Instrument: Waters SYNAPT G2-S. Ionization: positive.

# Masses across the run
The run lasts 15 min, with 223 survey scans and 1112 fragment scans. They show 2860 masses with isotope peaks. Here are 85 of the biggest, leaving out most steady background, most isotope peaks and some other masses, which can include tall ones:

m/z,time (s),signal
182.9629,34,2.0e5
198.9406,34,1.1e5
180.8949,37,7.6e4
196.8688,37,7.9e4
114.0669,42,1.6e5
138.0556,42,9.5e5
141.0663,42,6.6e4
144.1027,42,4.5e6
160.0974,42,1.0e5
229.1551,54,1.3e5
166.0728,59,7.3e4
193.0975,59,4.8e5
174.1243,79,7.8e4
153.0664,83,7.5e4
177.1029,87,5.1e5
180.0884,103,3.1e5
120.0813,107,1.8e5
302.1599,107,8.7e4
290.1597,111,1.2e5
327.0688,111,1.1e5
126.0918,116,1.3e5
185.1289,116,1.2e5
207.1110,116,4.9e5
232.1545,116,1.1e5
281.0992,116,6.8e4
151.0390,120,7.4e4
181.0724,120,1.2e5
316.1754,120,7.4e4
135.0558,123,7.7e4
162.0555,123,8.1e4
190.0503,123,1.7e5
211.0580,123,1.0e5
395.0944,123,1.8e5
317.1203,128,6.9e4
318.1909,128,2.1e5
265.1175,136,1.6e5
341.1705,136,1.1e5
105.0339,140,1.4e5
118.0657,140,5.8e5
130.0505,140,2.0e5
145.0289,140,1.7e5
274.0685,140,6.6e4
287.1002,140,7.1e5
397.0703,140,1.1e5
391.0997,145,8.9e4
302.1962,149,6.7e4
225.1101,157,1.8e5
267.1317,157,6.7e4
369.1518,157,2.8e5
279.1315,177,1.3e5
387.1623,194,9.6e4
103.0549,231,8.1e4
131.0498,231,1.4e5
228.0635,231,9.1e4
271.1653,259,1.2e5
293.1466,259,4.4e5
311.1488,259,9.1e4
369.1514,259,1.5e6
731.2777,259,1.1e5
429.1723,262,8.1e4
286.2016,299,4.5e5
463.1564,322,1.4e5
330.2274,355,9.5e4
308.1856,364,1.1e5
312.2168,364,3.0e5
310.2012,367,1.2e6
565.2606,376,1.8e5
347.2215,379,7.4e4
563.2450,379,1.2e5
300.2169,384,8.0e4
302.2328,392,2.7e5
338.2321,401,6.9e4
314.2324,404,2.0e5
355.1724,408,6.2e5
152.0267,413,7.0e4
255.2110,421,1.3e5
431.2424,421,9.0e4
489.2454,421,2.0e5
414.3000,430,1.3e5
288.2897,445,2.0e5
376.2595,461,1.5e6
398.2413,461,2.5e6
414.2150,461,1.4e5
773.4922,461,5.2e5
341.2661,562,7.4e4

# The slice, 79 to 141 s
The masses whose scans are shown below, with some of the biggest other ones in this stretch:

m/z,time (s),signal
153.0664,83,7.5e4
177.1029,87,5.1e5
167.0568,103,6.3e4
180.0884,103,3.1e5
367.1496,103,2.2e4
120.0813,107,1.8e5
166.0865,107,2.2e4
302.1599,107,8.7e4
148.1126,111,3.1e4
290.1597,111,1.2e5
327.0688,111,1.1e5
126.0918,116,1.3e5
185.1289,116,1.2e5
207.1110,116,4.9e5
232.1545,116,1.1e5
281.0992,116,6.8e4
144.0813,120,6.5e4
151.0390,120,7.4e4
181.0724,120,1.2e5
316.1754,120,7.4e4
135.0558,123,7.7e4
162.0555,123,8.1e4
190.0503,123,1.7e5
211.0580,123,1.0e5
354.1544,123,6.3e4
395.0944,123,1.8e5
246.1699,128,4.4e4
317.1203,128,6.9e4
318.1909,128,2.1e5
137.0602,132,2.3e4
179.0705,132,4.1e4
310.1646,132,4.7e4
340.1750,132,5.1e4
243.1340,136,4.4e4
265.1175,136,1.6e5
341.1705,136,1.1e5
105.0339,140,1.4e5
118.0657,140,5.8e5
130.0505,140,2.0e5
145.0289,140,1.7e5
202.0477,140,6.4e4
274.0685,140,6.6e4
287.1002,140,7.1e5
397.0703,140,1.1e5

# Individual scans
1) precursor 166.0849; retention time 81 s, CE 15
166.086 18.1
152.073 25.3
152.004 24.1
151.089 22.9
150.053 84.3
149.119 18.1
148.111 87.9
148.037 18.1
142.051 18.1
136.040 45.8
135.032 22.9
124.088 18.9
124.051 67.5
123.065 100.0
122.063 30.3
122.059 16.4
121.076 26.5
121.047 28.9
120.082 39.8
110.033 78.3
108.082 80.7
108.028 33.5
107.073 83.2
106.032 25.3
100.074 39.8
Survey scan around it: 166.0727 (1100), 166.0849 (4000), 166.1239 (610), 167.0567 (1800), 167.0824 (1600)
Ion formula C9H12NO2+; adduct and structure open. A better scan would help confirm this. Some main peaks are unassigned, so the spectrum may be mixed. The spectrum may be mixed.

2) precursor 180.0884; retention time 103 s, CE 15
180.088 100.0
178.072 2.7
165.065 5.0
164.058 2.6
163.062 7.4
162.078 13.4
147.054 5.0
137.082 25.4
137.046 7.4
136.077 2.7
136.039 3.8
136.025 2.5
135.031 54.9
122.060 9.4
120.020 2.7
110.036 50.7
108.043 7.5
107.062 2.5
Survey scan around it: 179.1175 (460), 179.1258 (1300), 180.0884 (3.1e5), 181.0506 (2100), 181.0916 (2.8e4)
Ion formula C7H10N5O+; adduct and structure open. Confidence 0.99.
Fragment ions:
m/z 110.036 C4H4N3O+ loss of C3H6N2
m/z 135.031 C5H3N4O+ loss of C2H7N
m/z 137.046 C5H5N4O+ loss of C2H5N
m/z 137.082 C6H9N4+ loss of HNCO
m/z 162.078 C7H8N5+ loss of H2O
m/z 163.062 C7H7N4O+ loss of NH3
m/z 164.058 C6H6N5O+ loss of CH4
m/z 180.088 precursor

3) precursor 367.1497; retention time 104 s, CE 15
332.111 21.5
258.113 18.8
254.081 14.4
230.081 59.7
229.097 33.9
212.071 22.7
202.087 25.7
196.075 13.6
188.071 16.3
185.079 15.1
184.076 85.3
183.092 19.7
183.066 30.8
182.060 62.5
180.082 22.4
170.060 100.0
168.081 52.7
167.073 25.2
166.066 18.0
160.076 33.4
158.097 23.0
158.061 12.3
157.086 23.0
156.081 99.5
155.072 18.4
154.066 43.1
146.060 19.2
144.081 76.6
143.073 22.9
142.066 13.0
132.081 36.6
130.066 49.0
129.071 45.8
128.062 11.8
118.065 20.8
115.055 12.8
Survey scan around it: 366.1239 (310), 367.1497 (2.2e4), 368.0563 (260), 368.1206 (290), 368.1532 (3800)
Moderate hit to 1-beta-D-Glucopyranosyl-L-tryptophan, NC(Cc1cn(C2OC(CO)C(O)C(O)C2O)c2ccccc12)C(=O)O; C17H22N2O7 as [M+H]+. The formula is firmer than the structure. Belongs to Nucleoside and nucleotide analogues.
Fragment ions:
m/z 118.065 C8H8N+
m/z 129.071 C10H9+
m/z 130.066 C9H8N+
m/z 132.081 C9H10N+
m/z 144.081 C10H10N+
m/z 146.060 C9H8NO+
m/z 156.081 C11H10N+
m/z 158.097 C11H12N+
m/z 160.076 C10H10NO+
m/z 166.066 C12H8N+
m/z 168.081 C12H10N+ loss of C5H13NO7
m/z 170.060 C11H8NO+ loss of C6H15NO6
m/z 180.082 C13H10N+
m/z 182.060 C12H8NO+
m/z 183.092 C12H11N2+ loss of C5H12O7
m/z 184.076 C12H10NO+ loss of C5H13NO6
m/z 188.071 C11H10NO2+ loss of C6H13NO5
m/z 196.075 C13H10NO+
m/z 202.087 C12H12NO2+ loss of C5H11NO5
m/z 229.097 C13H13N2O2+ loss of C4H10O5
m/z 230.081 C13H12NO3+ loss of C4H11NO4
m/z 258.113 C15H16NO3+ loss of C2H7NO4
m/z 332.111 C17H18NO6+ loss of H2O + NH3

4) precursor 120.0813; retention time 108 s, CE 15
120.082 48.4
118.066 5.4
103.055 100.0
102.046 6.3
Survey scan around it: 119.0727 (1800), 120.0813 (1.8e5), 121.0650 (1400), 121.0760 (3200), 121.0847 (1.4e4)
Ion formula C8H10N+; adduct and structure open. Confidence 1.00.
Fragment ions:
m/z 103.055 C8H7+ loss of NH3
m/z 120.082 precursor

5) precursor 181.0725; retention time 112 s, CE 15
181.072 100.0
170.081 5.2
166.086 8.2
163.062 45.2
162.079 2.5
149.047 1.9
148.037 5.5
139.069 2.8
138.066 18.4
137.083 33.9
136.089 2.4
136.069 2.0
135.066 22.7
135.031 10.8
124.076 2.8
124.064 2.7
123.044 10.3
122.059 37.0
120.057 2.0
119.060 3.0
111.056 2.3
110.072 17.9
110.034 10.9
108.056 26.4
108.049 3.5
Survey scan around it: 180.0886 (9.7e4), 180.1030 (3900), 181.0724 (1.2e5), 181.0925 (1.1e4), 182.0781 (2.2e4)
C7H9N4O2+; most likely C7H8N4O2 as [M+H]+. No structure assigned. Confidence 0.98.
Fragment ions:
m/z 108.056 C5H6N3+ loss of C2H3NO2
m/z 110.034 C4H4N3O+ loss of C3H5NO
m/z 110.072 C5H8N3+ loss of C2HNO2
m/z 111.056 C5H7N2O+ loss of C2H2N2O
m/z 120.057 C6H6N3+ loss of CH3NO2
m/z 135.031 C5H3N4O+ loss of C2H6O
m/z 135.066 C6H7N4+ loss of CH2O2
m/z 137.083 C6H9N4+ loss of CO2
m/z 138.066 C6H8N3O+ loss of HNCO
m/z 149.047 C6H5N4O+ loss of CH4O
m/z 163.062 C7H7N4O+ loss of H2O
m/z 181.072 precursor
Candidates for C7H8N4O2 [M+H]+, with the chance of each:
Theobromine, Cn1cnc2c1c(=O)[nH]c(=O)n2C (23%)
something else (77%)

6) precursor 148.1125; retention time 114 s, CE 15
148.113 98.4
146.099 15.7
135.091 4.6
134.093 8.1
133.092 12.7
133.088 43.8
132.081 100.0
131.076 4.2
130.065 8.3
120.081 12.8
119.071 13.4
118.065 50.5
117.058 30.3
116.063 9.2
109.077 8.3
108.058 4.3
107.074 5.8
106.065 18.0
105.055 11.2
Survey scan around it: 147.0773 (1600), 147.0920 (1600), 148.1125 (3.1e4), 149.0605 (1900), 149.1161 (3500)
C10H14N+; most likely C10H13N as [M+H]+. No structure assigned. Confidence 0.93.
Fragment ions:
m/z 106.065 C7H8N+ loss of C3H6
m/z 118.065 C8H8N+ loss of C2H6
m/z 120.081 C8H10N+ loss of C2H4
m/z 132.081 C9H10N+ loss of CH4
m/z 148.113 precursor
Candidates for C10H13N [M+H]+, with the chance of each:
Actinidine, Cc1cncc2c1CCC2C (21%)
something else (79%)

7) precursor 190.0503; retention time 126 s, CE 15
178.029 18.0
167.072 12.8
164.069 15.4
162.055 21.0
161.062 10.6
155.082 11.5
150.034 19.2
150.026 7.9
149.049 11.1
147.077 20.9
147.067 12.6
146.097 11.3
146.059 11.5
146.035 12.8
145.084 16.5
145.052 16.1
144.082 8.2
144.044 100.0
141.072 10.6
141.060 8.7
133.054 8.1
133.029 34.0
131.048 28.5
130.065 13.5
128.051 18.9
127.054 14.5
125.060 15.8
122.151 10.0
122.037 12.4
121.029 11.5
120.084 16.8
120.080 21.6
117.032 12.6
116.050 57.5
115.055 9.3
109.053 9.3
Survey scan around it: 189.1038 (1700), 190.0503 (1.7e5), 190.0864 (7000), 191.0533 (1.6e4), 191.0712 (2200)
Ion formula C10H8NO3+; adduct and structure open. Confidence 0.92.
Fragment ions:
m/z 115.055 C9H7+ loss of CHNO3
m/z 116.050 C8H6N+ loss of C2H2O3
m/z 117.032 C8H5O+ loss of C2H3NO2
m/z 121.029 C7H5O2+ loss of C3H3NO
m/z 131.048 C9H7O+ loss of CHNO2
m/z 133.029 C8H5O2+ loss of C2H3NO
m/z 144.044 C9H6NO+ loss of CH2O2
m/z 146.059 C9H8NO+ loss of CO2
m/z 162.055 C9H8NO2+ loss of CO

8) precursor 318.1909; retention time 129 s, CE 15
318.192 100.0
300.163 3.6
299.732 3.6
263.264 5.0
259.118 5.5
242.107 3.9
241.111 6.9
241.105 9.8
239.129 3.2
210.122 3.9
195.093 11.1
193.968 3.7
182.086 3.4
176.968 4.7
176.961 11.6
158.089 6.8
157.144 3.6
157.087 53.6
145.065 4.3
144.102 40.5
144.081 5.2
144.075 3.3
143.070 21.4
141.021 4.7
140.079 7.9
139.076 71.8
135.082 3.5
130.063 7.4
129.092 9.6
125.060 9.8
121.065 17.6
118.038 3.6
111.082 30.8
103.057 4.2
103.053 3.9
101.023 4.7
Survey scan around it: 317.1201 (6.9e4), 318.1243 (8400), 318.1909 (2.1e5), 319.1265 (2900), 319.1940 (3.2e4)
Probably CAR 8:1;O2, C15H27NO6, as [M+H]+. Confidence 0.75.
Fragment ions:
m/z 101.023 C4H5O3+
m/z 103.053 C8H7+
m/z 111.082 C7H11O+
m/z 121.065 C8H9O+
m/z 125.060 C7H9O2+ loss of C8H19NO4
m/z 129.092 C7H13O2+ loss of C8H15NO4
m/z 135.082 C9H11O+
m/z 139.076 C8H11O2+ loss of C7H17NO4
m/z 143.070 C7H11O3+ loss of C8H17NO3
m/z 144.081 C10H10N+
m/z 144.102 C7H14NO2+ loss of C8H14O4
m/z 145.065 C10H9O+
m/z 157.087 C8H13O3+ loss of C7H15NO3
m/z 239.129 C13H19O4+
m/z 241.105 C12H17O5+
m/z 259.118 C12H19O6+ loss of C3H9N
m/z 318.192 precursor

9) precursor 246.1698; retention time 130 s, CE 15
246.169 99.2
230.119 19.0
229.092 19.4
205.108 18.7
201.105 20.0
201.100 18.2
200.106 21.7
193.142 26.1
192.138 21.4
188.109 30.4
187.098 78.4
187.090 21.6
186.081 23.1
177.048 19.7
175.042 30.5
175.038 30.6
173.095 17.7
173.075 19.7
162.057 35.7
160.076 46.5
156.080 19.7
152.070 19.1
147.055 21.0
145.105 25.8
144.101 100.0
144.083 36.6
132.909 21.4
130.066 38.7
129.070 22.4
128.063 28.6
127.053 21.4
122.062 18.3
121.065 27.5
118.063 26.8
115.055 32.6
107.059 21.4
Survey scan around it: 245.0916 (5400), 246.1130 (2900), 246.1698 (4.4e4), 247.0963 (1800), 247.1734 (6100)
Ion formula probably C12H24NO4+. A better scan would help confirm this. Some main peaks are unassigned, so the spectrum may be mixed.

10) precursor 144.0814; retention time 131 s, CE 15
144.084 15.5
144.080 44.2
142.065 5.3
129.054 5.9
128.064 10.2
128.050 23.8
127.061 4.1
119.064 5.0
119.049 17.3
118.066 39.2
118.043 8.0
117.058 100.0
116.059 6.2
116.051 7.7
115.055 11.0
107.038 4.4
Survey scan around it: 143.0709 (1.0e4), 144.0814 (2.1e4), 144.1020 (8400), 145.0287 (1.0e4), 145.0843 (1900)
Ion formula probably C10H10N+. A better scan would help confirm this. Confidence 0.79.
Fragment ions:
m/z 115.055 C9H7+ loss of CH3N
m/z 118.066 C8H8N+ loss of C2H2
m/z 128.050 C9H6N+ loss of CH4
m/z 144.080 precursor

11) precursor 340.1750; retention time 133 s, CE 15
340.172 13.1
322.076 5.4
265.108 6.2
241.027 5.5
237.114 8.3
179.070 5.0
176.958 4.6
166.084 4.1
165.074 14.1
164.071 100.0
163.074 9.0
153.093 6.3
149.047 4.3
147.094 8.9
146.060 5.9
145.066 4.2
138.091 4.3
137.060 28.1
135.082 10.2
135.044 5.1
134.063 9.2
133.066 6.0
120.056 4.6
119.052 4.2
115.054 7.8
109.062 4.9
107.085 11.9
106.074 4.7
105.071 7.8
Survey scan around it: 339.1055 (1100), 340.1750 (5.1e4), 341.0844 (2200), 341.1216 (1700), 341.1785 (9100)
Appears at about the same time as scan 8, and the two masses fit one molecule, C15H27NO6, as [M+H]+ there and [M+Na]+ here. From this scan alone: C17H26NO6+; most likely C17H25NO6 as [M+H]+. No structure assigned. A better scan would help confirm this. Confidence 0.84.
Fragment ions:
m/z 105.071 C8H9+
m/z 107.085 C8H11+
m/z 115.054 C9H7+
m/z 133.066 C9H9O+
m/z 135.044 C8H7O2+
m/z 137.060 C8H9O2+
m/z 138.091 C8H12NO+
m/z 145.066 C10H9O+ loss of C7H17NO5
m/z 146.060 C9H8NO+ loss of C8H18O5
m/z 163.074 C10H11O2+ loss of C7H15NO4
m/z 164.071 C9H10NO2+ loss of C8H16O4
m/z 179.070 C10H11O3+ loss of C7H15NO3
m/z 237.114 C13H17O4+ loss of C4H9NO2
m/z 265.108 C14H17O5+ loss of C3H9NO
m/z 340.172 precursor
Candidates for C17H25NO6 [M+H]+, with the chance of each:
COc1cc(CCC(=O)OC(CC(=O)[O-])C[N+](C)(C)C)ccc1O (in silico) (12%)
something else (88%)

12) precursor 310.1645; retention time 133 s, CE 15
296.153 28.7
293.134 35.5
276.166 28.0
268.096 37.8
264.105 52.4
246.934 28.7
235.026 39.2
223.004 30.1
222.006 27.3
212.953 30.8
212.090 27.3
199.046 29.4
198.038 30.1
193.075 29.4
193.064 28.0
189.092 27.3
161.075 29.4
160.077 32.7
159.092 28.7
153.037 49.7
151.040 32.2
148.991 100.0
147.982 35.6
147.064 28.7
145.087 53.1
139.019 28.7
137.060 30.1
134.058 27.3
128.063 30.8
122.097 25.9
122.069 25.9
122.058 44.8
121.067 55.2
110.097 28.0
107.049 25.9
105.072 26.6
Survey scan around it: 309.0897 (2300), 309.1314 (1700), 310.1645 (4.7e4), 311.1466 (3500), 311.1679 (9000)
Ion formula C16H24NO5+; adduct and structure open. A better scan would help confirm this. Some main peaks are unassigned, so the spectrum may be mixed.

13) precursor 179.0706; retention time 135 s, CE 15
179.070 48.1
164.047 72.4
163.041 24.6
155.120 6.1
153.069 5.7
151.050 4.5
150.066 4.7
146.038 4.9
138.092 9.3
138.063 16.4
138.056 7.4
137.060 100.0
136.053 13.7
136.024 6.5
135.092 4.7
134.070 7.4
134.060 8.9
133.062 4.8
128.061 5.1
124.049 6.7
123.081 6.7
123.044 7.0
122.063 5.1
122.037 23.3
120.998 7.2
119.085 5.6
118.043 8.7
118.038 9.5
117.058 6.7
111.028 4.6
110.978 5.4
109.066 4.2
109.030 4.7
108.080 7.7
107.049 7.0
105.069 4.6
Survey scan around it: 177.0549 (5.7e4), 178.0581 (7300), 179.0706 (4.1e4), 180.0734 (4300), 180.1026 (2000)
Ion formula C10H11O3+; adduct and structure open. Confidence 1.00.
Fragment ions:
m/z 107.049 C7H7O+ loss of C3H4O2
m/z 109.030 C6H5O2+ loss of C4H6O
m/z 123.044 C7H7O2+ loss of C3H4O
m/z 123.081 C8H11O+ loss of C2O2
m/z 137.060 C8H9O2+ loss of C2H2O
m/z 179.070 precursor
Candidates, with the chance of each:
3',5'-Dimethoxy-4'-hydroxyacetophenone, COc1cc(C(C)=O)cc(OC)c1O as [M+H-H2O]+ (25%)
4-hydroxy-5-methoxy-2,3-dihydroinden-1-one, COc1ccc2c(c1O)CCC2=O as [M+H]+ (4%)
5-Acetyl-2-methoxybenzaldehyde, COc1ccc(C(C)=O)cc1C=O as [M+H]+ (4%)
something else (67%)

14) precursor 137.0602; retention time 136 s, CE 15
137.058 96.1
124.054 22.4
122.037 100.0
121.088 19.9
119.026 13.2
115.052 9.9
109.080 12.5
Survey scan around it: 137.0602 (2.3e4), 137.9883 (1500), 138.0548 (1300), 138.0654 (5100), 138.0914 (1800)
Comes out with scan 12, whose fragments include this mass, so it may be a piece broken off in the ion source. From this scan alone: Candidate ion formulas, none certain: C8H9O2+, score 0.15. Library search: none.

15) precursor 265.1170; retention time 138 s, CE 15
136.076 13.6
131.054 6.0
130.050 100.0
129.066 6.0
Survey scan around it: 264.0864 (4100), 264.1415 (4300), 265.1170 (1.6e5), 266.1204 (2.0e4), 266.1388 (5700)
[M+H]+ of C13H16N2O4: Phenylacetylglutamine, NC(=O)CCC(NC(=O)Cc1ccccc1)C(=O)O. Confidence 0.94. Class: Carboxylic acids and derivatives.
Fragment ions:
m/z 129.066 C5H9N2O2+ loss of C8H8O2
m/z 130.050 C5H8NO3+ (*C(CCC(N)=O)C(=O)O)
m/z 136.076 C8H10NO+ (*NC(=O)Cc1ccccc1)
Candidates for C13H16N2O4 [M+H]+, with the chance of each:
Phenylacetylglutamine, NC(=O)CCC(NC(=O)Cc1ccccc1)C(=O)O (94%)
something else (6%)

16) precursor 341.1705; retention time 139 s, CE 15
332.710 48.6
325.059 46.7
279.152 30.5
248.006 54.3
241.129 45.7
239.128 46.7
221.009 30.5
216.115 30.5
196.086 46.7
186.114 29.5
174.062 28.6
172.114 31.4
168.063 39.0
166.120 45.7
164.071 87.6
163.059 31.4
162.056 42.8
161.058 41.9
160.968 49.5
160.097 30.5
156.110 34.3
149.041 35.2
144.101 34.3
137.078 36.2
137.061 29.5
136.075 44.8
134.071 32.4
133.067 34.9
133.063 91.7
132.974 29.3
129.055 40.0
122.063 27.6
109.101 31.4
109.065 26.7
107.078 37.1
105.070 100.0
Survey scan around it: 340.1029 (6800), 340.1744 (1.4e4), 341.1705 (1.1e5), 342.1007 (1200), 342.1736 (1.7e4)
Fragments with one fitting formula: 109.101 C8H13+, 105.070 C8H9+. Formula: undetermined. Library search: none.

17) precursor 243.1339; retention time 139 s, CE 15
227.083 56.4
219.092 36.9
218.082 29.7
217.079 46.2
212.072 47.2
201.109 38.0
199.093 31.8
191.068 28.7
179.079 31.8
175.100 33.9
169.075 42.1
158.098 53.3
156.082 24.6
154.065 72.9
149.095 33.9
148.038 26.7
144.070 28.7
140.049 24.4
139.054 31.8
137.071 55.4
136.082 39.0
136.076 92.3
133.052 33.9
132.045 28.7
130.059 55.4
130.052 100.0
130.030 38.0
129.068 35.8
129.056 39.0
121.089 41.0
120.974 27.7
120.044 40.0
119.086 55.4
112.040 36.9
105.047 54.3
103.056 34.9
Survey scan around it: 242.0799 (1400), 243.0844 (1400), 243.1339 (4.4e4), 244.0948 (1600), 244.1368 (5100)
Ion formula C11H19N2O4+; adduct and structure open. A better scan would help confirm this. Some main peaks are unassigned, so the spectrum may be mixed.

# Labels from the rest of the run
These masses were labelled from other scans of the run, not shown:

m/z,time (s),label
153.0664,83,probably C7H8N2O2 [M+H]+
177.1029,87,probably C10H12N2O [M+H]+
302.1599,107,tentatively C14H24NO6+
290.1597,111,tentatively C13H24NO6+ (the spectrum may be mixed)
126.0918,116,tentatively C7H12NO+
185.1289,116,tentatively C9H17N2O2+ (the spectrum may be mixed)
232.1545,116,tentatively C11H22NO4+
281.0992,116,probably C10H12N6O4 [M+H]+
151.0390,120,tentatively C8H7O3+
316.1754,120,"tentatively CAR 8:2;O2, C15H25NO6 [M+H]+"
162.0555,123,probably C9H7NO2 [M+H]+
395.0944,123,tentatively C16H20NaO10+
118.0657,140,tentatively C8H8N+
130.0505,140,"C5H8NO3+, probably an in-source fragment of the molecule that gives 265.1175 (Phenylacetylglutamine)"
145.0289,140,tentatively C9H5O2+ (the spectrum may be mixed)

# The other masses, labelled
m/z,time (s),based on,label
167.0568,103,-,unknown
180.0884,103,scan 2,C7H10N5O+
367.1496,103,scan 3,"tentatively 1-beta-D-Glucopyranosyl-L-tryptophan or an isomer, C17H22N2O7 [M+H]+"
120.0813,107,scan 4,C8H10N+
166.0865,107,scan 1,probably C9H12NO2+ (the spectrum may be mixed)
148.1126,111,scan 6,probably C10H13N [M+H]+
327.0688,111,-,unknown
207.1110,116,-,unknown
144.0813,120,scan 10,tentatively C10H10N+
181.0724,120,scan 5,probably C7H8N4O2 [M+H]+
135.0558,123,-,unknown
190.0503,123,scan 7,C10H8NO3+
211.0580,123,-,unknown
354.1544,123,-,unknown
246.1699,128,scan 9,tentatively C12H24NO4+ (the spectrum may be mixed)
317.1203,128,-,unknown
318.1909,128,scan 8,"likely CAR 8:1;O2, C15H27NO6 [M+H]+"
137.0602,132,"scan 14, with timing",probably an in-source fragment of the molecule that gives 310.1646 (C16H24NO5+)
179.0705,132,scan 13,C10H11O3+
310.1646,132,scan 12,probably C16H24NO5+ (the spectrum may be mixed)
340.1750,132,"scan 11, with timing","probably C17H25NO6 [M+H]+, though it may just be [M+Na]+ of the molecule that gives 318.1909 (likely CAR 8:1;O2)"
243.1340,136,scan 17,probably C11H19N2O4+ (the spectrum may be mixed)
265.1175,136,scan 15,"Phenylacetylglutamine, C13H16N2O4 [M+H]+"
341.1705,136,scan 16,unknown
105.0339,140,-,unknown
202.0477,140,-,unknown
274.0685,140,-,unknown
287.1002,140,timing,probably [M+Na]+ of the molecule that gives 265.1175 (Phenylacetylglutamine)
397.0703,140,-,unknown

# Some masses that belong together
- At 136 s, 3 masses probably come from one molecule, Phenylacetylglutamine (C13H16N2O4): 265.1175 [M+H]+, 287.1002 [M+Na]+ and 130.0505 fragment.